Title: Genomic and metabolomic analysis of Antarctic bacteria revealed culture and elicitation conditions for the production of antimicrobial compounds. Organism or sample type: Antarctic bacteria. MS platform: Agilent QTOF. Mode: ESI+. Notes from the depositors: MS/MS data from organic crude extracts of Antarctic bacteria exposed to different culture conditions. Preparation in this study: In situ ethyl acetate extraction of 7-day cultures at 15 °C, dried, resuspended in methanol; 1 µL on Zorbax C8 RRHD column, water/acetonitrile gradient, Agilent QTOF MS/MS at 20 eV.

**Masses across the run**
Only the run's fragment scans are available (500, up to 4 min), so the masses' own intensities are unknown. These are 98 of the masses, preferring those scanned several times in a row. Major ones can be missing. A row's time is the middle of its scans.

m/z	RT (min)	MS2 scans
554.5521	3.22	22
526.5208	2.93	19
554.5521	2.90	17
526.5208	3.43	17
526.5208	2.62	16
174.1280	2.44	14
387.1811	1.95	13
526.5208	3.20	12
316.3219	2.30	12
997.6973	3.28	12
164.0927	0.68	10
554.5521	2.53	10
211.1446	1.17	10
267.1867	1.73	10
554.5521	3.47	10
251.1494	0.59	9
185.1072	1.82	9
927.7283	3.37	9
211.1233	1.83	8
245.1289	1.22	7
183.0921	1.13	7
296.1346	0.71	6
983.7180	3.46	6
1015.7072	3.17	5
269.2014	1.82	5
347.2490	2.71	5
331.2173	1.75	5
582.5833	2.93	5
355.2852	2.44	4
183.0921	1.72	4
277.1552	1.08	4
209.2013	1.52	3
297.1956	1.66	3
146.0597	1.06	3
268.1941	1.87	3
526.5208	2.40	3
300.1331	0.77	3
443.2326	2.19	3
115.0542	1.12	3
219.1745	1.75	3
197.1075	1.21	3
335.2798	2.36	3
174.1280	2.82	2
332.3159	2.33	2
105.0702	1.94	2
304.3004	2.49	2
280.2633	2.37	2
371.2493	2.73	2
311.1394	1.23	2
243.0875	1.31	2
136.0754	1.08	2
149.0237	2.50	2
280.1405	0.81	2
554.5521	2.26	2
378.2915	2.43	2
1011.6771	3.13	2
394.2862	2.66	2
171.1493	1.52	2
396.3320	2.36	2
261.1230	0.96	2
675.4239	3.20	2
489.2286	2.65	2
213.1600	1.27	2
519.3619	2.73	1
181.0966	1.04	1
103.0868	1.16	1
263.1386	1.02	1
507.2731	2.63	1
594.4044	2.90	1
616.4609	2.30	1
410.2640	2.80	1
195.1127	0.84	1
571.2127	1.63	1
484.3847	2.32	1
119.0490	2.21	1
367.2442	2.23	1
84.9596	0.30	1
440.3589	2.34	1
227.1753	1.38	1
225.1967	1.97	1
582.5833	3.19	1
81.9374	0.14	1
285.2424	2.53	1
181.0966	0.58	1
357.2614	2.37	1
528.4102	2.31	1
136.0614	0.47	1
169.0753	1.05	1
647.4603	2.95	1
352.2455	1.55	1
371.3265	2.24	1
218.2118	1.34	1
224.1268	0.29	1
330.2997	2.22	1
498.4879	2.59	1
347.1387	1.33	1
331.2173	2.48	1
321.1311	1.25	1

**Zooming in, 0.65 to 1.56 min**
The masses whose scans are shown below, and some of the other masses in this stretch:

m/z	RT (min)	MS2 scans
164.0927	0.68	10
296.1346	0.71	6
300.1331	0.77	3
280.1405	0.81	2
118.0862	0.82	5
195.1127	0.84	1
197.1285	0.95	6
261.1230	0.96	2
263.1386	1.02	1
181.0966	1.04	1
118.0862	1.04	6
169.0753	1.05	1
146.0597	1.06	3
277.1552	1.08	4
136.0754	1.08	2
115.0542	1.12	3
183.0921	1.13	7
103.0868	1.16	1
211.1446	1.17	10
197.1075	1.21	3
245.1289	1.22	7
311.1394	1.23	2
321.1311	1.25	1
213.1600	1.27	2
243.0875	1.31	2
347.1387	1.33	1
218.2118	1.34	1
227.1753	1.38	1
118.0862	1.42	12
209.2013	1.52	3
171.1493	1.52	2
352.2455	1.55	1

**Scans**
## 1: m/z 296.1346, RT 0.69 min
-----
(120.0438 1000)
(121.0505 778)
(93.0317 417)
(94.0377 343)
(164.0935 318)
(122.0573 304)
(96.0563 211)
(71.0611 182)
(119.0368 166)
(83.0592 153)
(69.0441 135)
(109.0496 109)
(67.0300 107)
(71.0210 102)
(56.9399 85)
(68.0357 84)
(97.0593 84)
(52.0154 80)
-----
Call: Likely N6,N6-Dimethyladenosine, CN(C)c1ncnc2c1ncn2C1OC(CO)C(O)C1O (C12H17N5O4, [M+H]+).
Annotated peaks: 67.0300 C3H3N2+ | 69.0441 C3H5N2+ | 71.0611 C3H7N2+ | 83.0592 C4H7N2+ | 96.0563 C4H6N3+ | 120.0438 C7H6NO+ | 164.0935 C7H10N5+ from *n1cnc2c(N(C)C)ncnc21
Structure candidates for C12H17N5O4 [M+H]+, most likely first: N6,N6-Dimethyladenosine, CN(C)c1ncnc2c1ncn2C1OC(CO)C(O)C1O: 0.74 | something else: 0.26

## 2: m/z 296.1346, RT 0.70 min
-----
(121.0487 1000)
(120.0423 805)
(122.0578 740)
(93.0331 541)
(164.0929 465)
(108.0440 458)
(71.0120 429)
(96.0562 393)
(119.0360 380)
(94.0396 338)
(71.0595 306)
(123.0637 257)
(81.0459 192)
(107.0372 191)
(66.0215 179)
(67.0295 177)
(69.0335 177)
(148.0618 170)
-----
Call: Likely N6,N6-Dimethyladenosine, CN(C)c1ncnc2c1ncn2C1OC(CO)C(O)C1O (C12H17N5O4, [M+H]+).
Annotated peaks: 67.0295 C3H3N2+ | 69.0335 C4H5O+ | 71.0120 C3H3O2+ | 71.0595 C3H7N2+ | 81.0459 C4H5N2+ | 93.0331 C6H5O+ | 94.0396 C4H4N3+ | 96.0562 C4H6N3+ | 108.0440 C6H6NO+ | 121.0487 C4H9O4+ | 148.0618 C6H6N5+ | 164.0929 C7H10N5+ from *n1cnc2c(N(C)C)ncnc21
Structure candidates for C12H17N5O4 [M+H]+, most likely first: N6,N6-Dimethyladenosine, CN(C)c1ncnc2c1ncn2C1OC(CO)C(O)C1O: 0.76 | something else: 0.24

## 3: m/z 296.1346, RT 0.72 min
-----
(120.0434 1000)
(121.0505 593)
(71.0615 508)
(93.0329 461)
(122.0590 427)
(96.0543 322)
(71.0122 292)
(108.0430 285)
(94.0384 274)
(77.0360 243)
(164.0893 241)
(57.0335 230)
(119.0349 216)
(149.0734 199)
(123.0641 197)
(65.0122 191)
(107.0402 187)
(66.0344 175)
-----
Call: Likely N6,N6-Dimethyladenosine, CN(C)c1ncnc2c1ncn2C1OC(CO)C(O)C1O (C12H17N5O4, [M+H]+).
Annotated peaks: 57.0335 C3H5O+ | 65.0122 C3HN2+ | 66.0344 C4H4N+ | 71.0122 C3H3O2+ | 71.0615 C3H7N2+ | 93.0329 C6H5O+ | 94.0384 C4H4N3+ | 96.0543 C4H6N3+ | 108.0430 C6H6NO+ | 120.0434 C7H6NO+ | 122.0590 C7H8NO+
Structure candidates for C12H17N5O4 [M+H]+, most likely first: N6,N6-Dimethyladenosine, CN(C)c1ncnc2c1ncn2C1OC(CO)C(O)C1O: 0.74 | something else: 0.26

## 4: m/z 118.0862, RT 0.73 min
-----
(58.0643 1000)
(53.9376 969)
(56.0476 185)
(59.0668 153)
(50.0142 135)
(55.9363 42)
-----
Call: The ion is C5H12NO2+. Much of the strong signal is not assigned to this ion.

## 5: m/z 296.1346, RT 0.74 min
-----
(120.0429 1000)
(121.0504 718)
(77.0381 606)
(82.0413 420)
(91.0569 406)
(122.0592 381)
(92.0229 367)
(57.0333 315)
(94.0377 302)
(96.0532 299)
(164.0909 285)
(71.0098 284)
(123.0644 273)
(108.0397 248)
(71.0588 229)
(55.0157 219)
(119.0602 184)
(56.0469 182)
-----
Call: Likely N6,N6-Dimethyladenosine, CN(C)c1ncnc2c1ncn2C1OC(CO)C(O)C1O (C12H17N5O4, [M+H]+).
Annotated peaks: 57.0333 C3H5O+ | 71.0588 C3H7N2+ | 77.0381 C6H5+ | 92.0229 C4H2N3+ | 119.0602 C7H7N2+ | 122.0592 C7H8NO+ | 123.0644 C4H11O4+
Structure candidates for C12H17N5O4 [M+H]+, most likely first: N6,N6-Dimethyladenosine, CN(C)c1ncnc2c1ncn2C1OC(CO)C(O)C1O: 0.79 | something else: 0.21

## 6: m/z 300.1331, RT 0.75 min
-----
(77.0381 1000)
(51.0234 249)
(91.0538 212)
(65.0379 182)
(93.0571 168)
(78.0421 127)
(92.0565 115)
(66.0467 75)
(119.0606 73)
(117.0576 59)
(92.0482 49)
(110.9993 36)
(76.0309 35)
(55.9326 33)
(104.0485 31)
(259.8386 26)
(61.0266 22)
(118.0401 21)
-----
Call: Likely formula C16H17N3O3 ([M+H]+, ion C16H18N3O3+).
Annotated peaks: 51.0234 C4H3+ | 65.0379 C5H5+ | 77.0381 C6H5+ | 91.0538 C7H7+ | 92.0482 C6H6N+ | 119.0606 C7H7N2+

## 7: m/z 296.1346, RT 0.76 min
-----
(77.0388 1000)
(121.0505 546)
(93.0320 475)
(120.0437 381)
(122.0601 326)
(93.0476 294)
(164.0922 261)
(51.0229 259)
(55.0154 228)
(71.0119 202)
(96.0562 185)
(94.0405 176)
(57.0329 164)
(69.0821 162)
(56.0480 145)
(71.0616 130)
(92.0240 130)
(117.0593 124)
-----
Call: [M+H]+ of C12H17N5O4; best candidate, uncertain: N6,N6-Dimethyladenosine, CN(C)c1ncnc2c1ncn2C1OC(CO)C(O)C1O.
Annotated peaks: 51.0229 C4H3+ | 56.0480 C3H6N+ | 57.0329 C3H5O+ | 71.0119 C3H3O2+ | 71.0616 C3H7N2+ | 77.0388 C6H5+ | 92.0240 C4H2N3+ | 94.0405 C4H4N3+ | 96.0562 C4H6N3+ | 120.0437 C7H6NO+ | 122.0601 C7H8NO+ | 164.0922 C7H10N5+
Structure candidates for C12H17N5O4 [M+H]+, most likely first: N6,N6-Dimethyladenosine, CN(C)c1ncnc2c1ncn2C1OC(CO)C(O)C1O: 0.57 | CN(C)c1ncnc2ncn(C3OC(CO)C(O)C3O)c12: 0.04 | N(6),2'-O-dimethyladenosine, CNc1ncnc2c1ncn2C1OC(CO)C(O)C1OC: 0.03 | something else: 0.36

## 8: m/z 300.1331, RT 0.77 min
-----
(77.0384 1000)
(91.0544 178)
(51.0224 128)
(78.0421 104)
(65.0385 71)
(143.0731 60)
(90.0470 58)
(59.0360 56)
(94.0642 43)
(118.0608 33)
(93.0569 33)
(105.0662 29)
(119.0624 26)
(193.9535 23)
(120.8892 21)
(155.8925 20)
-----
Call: Likely formula C16H17N3O3 ([M+H]+, ion C16H18N3O3+).
Annotated peaks: 51.0224 C4H3+ | 65.0385 C5H5+ | 77.0384 C6H5+ | 91.0544 C7H7+ | 94.0642 C6H8N+

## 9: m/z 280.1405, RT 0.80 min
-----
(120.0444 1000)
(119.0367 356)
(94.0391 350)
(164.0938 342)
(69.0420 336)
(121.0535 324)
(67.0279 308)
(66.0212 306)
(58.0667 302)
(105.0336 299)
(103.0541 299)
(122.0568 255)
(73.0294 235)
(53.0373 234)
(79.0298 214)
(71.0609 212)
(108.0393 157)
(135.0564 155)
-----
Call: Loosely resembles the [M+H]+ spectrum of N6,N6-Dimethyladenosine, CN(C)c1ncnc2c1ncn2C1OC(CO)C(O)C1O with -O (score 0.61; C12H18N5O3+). Formula candidates: C12H18N5O3+ 0.11. Low-mass fragments fit 103.0541 C8H7+, 73.0294 C3H5O2+, 71.0609 C3H7N2+, 67.0279 C3H3N2+.

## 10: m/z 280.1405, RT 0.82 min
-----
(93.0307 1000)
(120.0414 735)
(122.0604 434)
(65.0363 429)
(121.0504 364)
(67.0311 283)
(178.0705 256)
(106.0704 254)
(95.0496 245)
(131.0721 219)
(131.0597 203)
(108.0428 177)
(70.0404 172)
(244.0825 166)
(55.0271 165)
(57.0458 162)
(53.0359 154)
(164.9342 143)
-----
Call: Formula candidates: C12H18N5O3+ 0.12. Low-mass fragments fit 57.0458 C2H5N2+.

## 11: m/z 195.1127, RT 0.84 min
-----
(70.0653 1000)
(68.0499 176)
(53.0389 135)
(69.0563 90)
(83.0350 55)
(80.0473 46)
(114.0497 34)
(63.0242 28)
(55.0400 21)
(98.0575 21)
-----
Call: Likely formula C10H14N2O2 ([M+H]+, ion C10H15N2O2+).
Annotated peaks: 53.0389 C4H5+ | 68.0499 C4H6N+ | 70.0653 C4H8N+
Structure candidates for C10H14N2O2 [M+H]+, most likely first: O=C1C2CCCN2C(=O)C2CCCN12: 0.30 | C=CCC1NC(=O)C2CCCN2C1=O: 0.05 | something else: 0.65

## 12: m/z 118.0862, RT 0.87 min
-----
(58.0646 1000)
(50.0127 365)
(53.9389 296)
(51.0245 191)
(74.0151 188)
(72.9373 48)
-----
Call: Ion formula probably C5H12NO2+. This scan alone may not settle the call. Much of the strong signal is not assigned to this ion.

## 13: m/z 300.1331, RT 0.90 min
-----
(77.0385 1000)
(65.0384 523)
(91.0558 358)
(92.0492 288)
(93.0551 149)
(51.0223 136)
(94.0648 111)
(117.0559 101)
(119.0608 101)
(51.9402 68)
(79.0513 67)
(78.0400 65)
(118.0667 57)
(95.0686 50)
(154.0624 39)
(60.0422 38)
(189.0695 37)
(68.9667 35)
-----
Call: Likely formula C16H17N3O3 ([M+H]+, ion C16H18N3O3+).
Annotated peaks: 51.0223 C4H3+ | 65.0384 C5H5+ | 77.0385 C6H5+ | 92.0492 C6H6N+ | 93.0551 C3H9O3+ | 94.0648 C6H8N+ | 119.0608 C7H7N2+

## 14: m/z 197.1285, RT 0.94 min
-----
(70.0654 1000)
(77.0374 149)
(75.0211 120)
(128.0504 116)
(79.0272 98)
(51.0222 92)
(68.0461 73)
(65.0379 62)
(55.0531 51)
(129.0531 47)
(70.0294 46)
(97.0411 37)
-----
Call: Likely formula C10H16N2O2 ([M+H]+, ion C10H17N2O2+).
Annotated peaks: 51.0222 C4H3+ | 55.0531 C4H7+ | 65.0379 C5H5+ | 70.0294 C3H4NO+ | 70.0654 C4H8N+ | 77.0374 C6H5+ | 79.0272 C4H3N2+

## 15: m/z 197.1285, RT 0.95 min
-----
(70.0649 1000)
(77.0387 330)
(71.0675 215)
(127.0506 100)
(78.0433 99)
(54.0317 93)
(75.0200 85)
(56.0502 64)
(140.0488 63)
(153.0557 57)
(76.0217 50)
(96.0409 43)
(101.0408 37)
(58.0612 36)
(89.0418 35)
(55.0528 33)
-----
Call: Ion formula probably C10H17N2O2+.
Annotated peaks: 56.0502 C3H6N+ | 70.0649 C4H8N+ | 77.0387 C6H5+ | 127.0506 C5H7N2O2+

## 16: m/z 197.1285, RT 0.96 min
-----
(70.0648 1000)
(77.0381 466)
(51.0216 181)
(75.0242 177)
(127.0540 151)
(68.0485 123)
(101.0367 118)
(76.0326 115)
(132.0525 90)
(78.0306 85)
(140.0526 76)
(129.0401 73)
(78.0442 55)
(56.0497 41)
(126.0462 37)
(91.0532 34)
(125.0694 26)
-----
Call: Ion formula probably C10H17N2O2+.
Annotated peaks: 51.0216 C4H3+ | 56.0497 C3H6N+ | 68.0485 C4H6N+ | 70.0648 C4H8N+ | 77.0381 C6H5+ | 101.0367 C8H5+

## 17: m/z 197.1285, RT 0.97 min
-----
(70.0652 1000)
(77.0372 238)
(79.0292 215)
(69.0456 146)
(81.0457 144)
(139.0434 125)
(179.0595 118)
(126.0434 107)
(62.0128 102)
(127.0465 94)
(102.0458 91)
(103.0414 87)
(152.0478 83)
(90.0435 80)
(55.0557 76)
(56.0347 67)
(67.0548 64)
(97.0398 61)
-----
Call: Ion formula probably C10H17N2O2+.
Annotated peaks: 55.0557 C4H7+ | 67.0548 C5H7+ | 69.0456 C3H5N2+ | 70.0652 C4H8N+ | 77.0372 C6H5+ | 79.0292 C4H3N2+ | 81.0457 C4H5N2+ | 97.0398 C4H5N2O+

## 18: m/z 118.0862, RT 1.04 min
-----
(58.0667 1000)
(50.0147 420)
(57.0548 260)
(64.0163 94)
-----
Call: The ion is C5H12NO2+. Much of the strong signal is not assigned to this ion.

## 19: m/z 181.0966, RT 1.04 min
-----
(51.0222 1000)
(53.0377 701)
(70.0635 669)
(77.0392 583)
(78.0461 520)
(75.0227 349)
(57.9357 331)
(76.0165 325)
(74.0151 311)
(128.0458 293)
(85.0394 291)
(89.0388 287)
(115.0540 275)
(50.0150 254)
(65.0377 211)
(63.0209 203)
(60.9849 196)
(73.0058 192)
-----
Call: Ion formula probably C9H13N2O2+.
Annotated peaks: 51.0222 C4H3+ | 53.0377 C4H5+ | 65.0377 C5H5+ | 70.0635 C4H8N+ | 77.0392 C6H5+ | 85.0394 C3H5N2O+ | 89.0388 C7H5+

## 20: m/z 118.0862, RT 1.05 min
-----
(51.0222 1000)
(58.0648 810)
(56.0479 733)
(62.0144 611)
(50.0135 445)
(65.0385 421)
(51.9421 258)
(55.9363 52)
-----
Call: Ion formula probably C5H12NO2+.
Annotated peaks: 51.0222 C4H3+ | 56.0479 C3H6N+ | 58.0648 C3H8N+ | 65.0385 C5H5+

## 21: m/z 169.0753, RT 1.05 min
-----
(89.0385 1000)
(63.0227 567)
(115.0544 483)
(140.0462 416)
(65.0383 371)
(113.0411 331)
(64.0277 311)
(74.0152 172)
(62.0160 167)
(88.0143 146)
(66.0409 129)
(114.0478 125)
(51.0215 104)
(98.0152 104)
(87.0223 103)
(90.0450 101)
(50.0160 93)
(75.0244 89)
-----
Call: [M+H]+ of C11H8N2; best candidate, uncertain: Norharman, c1ccc2c(c1)[nH]c1cnccc12.
Annotated peaks: 51.0215 C4H3+ | 63.0227 C5H3+ | 65.0383 C5H5+ | 89.0385 C7H5+ | 115.0544 C9H7+
Structure candidates for C11H8N2 [M+H]+, most likely first: Norharman, c1ccc2c(c1)[nH]c1cnccc12: 0.52 | C1=Cc2c[nH]c3cccc(c23)C=N1: 0.04 | something else: 0.44

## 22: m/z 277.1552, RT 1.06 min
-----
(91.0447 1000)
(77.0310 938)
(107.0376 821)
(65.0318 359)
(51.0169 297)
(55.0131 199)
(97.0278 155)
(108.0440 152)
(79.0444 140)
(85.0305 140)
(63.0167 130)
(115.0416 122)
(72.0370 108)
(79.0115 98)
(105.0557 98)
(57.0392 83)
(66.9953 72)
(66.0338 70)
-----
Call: The ion is C15H21N2O3+. This scan alone may not settle the call. Much of the strong signal is not assigned to this ion.

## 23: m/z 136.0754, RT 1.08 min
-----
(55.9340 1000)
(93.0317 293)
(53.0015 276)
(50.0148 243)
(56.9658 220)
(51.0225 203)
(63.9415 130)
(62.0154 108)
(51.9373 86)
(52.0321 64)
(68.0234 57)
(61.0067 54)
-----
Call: Ion formula probably C8H10NO+. Much of the strong signal is not assigned to this ion.

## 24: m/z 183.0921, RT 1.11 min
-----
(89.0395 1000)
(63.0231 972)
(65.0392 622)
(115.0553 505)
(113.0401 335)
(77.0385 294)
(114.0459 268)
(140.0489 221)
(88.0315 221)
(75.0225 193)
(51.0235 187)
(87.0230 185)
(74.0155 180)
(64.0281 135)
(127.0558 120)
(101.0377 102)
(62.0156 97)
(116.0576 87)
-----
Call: [M+H]+ of C12H10N2; best candidate, uncertain: Harman, Cc1nccc2c1[nH]c1ccccc12.
Annotated peaks: 51.0235 C4H3+ | 63.0231 C5H3+ | 65.0392 C5H5+ | 77.0385 C6H5+ | 89.0395 C7H5+ | 101.0377 C8H5+ | 115.0553 C9H7+ | 140.0489 C10H6N+
Structure candidates for C12H10N2 [M+H]+, most likely first: Harman, Cc1nccc2c1[nH]c1ccccc12: 0.53 | Marinoquinoline A, Cc1nc2ccccc2c2cc[nH]c12: 0.03 | something else: 0.44

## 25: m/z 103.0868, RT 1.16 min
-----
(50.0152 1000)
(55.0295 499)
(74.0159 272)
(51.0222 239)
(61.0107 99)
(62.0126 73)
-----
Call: Ion formula probably C4H11N2O+. This scan alone may not settle the call.
Annotated peaks: 51.0222 C4H3+ | 55.0295 C2H3N2+

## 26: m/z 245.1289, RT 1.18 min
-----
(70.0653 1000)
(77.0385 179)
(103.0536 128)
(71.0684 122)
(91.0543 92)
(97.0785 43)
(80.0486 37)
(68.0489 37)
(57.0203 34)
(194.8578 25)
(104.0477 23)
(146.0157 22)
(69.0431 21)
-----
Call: Likely cyclo(L-Phe-D-Pro), O=C1NC(Cc2ccccc2)C(=O)N2CCCC12 or a close isomer (C14H16N2O2, [M+H]+).
Annotated peaks: 70.0653 C4H8N+ | 77.0385 C6H5+ | 91.0543 C7H7+ | 103.0536 C8H7+

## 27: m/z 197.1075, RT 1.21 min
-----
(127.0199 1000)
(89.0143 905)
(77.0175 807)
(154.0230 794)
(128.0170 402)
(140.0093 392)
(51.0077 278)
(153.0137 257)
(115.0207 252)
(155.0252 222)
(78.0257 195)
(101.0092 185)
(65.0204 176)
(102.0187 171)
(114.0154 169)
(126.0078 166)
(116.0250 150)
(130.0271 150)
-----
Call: Ion formula probably C13H13N2+. This scan alone may not settle the call. Much of the strong signal is not assigned to this ion.

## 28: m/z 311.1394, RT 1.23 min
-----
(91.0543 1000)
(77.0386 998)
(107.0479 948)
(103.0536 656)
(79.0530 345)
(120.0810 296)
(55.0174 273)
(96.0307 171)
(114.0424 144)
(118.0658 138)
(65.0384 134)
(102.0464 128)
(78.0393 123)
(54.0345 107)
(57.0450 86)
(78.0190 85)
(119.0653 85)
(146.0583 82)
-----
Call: [M+H]+ of C18H18N2O3; a weak lead is cyclo(L-Tyr-Phe), O=C1NC(Cc2ccc(O)cc2)C(=O)NC1Cc1ccccc1 or something close to it.
Annotated peaks: 54.0345 C3H4N+ | 55.0174 C3H3O+ | 57.0450 C2H5N2+ | 65.0384 C5H5+ | 77.0386 C6H5+ | 78.0190 CH4NO3+ | 79.0530 C6H7+ | 91.0543 C7H7+ | 103.0536 C8H7+ | 107.0479 C7H7O+ | 118.0658 C8H8N+ | 120.0810 C8H10N+ | 146.0583 C9H8NO+
Structure candidates for C18H18N2O3 [M+H]+, most likely first: cyclo(L-Tyr-Phe), O=C1NC(Cc2ccc(O)cc2)C(=O)NC1Cc1ccccc1: 0.33 | something else: 0.67

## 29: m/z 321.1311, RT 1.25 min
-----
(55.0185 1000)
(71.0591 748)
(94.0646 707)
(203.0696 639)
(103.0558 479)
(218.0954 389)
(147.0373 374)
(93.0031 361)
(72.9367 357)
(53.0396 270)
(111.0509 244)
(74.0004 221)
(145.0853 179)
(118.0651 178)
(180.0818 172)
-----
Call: Ion formula probably C12H14N10Na+. This ion alone may not settle the call. Much of the strong signal is not assigned to this ion.

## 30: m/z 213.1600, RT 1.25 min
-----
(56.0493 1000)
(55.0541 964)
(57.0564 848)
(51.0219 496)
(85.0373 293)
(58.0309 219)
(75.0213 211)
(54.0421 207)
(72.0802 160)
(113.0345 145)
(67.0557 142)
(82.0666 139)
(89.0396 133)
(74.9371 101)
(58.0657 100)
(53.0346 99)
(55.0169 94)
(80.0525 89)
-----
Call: The ion is C11H21N2O2+. This scan alone may not settle the call.
Annotated peaks: 51.0219 C4H3+ | 55.0169 C3H3O+ | 55.0541 C4H7+ | 56.0493 C3H6N+ | 58.0657 C3H8N+ | 72.0802 C4H10N+ | 89.0396 C7H5+ | 113.0345 C4H5N2O2+

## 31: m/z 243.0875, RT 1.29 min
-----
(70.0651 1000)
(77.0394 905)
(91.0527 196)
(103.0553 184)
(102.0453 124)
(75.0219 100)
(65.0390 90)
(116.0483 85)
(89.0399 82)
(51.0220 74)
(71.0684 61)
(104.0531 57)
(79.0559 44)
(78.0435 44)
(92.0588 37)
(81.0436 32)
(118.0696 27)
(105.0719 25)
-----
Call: C12H10N4O2, seen as [M+H]+; assigned to lumichrome, Cc1cc2nc3[nH]c(=O)[nH]c(=O)c3nc2cc1C.
Annotated peaks: 51.0220 C4H3+ | 65.0390 C5H5+ | 77.0394 C6H5+ phenyl | 91.0527 C7H7+ | 103.0553 C8H7+ | 116.0483 C8H6N+
Structure candidates for C12H10N4O2 [M+H]+, most likely first: lumichrome, Cc1cc2nc3[nH]c(=O)[nH]c(=O)c3nc2cc1C: 0.95 | something else: 0.05

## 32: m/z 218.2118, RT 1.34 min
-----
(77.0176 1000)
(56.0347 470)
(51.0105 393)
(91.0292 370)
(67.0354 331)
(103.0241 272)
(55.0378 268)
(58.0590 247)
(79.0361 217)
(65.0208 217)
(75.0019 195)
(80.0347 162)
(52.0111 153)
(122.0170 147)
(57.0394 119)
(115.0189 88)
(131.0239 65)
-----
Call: Ion formula probably C12H28NO2+. This scan alone may not settle the call. Much of the strong signal is not assigned to this ion.

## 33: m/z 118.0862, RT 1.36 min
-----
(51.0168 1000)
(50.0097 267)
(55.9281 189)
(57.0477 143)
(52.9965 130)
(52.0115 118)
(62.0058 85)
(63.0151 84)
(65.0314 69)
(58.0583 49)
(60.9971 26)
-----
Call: The ion is C5H12NO2+. This scan alone may not settle the call. Much of the strong signal is not assigned to this ion.

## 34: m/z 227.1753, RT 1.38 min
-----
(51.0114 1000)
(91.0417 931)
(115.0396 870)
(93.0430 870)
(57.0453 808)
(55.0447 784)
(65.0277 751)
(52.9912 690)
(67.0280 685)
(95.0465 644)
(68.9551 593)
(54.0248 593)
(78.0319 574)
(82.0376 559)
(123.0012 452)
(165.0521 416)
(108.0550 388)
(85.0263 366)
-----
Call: Ion formula probably C12H23N2O2+. This scan alone may not settle the call. Much of the strong signal is not assigned to this ion.

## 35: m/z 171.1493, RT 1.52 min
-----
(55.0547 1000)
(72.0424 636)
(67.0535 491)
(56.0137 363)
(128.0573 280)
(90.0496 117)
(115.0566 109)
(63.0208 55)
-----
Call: Likely formula C9H18N2O ([M+H]+, ion C9H19N2O+).
Annotated peaks: 55.0547 C4H7+ | 56.0137 C2H2NO+ | 67.0535 C5H7+

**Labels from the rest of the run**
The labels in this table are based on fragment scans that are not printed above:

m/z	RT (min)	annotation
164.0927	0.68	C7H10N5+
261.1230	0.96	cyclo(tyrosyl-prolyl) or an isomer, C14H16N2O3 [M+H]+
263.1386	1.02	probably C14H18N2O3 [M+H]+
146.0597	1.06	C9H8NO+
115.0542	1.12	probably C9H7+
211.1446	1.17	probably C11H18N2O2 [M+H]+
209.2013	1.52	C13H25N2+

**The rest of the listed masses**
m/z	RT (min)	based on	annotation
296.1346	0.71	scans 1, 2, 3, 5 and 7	likely N6,N6-Dimethyladenosine, C12H17N5O4 [M+H]+
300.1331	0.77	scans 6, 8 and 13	probably C16H17N3O3 [M+H]+
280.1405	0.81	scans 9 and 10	no label
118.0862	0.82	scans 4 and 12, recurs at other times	probably C5H12NO2+ (the spectrum may be mixed) (perhaps background, or a peak's tail)
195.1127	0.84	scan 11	probably C10H14N2O2 [M+H]+
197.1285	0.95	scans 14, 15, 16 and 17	probably C10H16N2O2 [M+H]+
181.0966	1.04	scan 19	tentatively C9H13N2O2+
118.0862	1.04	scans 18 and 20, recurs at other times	probably C5H12NO2+ (the spectrum may be mixed) (perhaps background, or a peak's tail)
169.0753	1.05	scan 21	tentatively Norharman, C11H8N2 [M+H]+
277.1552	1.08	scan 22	probably C15H21N2O3+ (the spectrum may be mixed)
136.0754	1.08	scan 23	tentatively C8H10NO+ (the spectrum may be mixed)
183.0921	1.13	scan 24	tentatively Harman, C12H10N2 [M+H]+
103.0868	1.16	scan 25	tentatively C4H11N2O+
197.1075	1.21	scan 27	tentatively C13H13N2+ (the spectrum may be mixed)
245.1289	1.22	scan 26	likely cyclo(L-Phe-D-Pro) or an isomer, C14H16N2O2 [M+H]+
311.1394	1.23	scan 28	tentatively cyclo(L-Tyr-Phe) or an isomer, C18H18N2O3 [M+H]+
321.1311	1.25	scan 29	tentatively C12H14N10Na+ (the spectrum may be mixed)
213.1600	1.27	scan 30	probably C11H21N2O2+
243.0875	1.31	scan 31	lumichrome, C12H10N4O2 [M+H]+
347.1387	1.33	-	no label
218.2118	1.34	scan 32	tentatively C12H28NO2+ (the spectrum may be mixed)
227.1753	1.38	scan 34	tentatively C12H23N2O2+ (the spectrum may be mixed)
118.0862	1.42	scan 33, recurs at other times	probably C5H12NO2+ (the spectrum may be mixed) (perhaps background, or a peak's tail)
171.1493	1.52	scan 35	probably C9H18N2O [M+H]+
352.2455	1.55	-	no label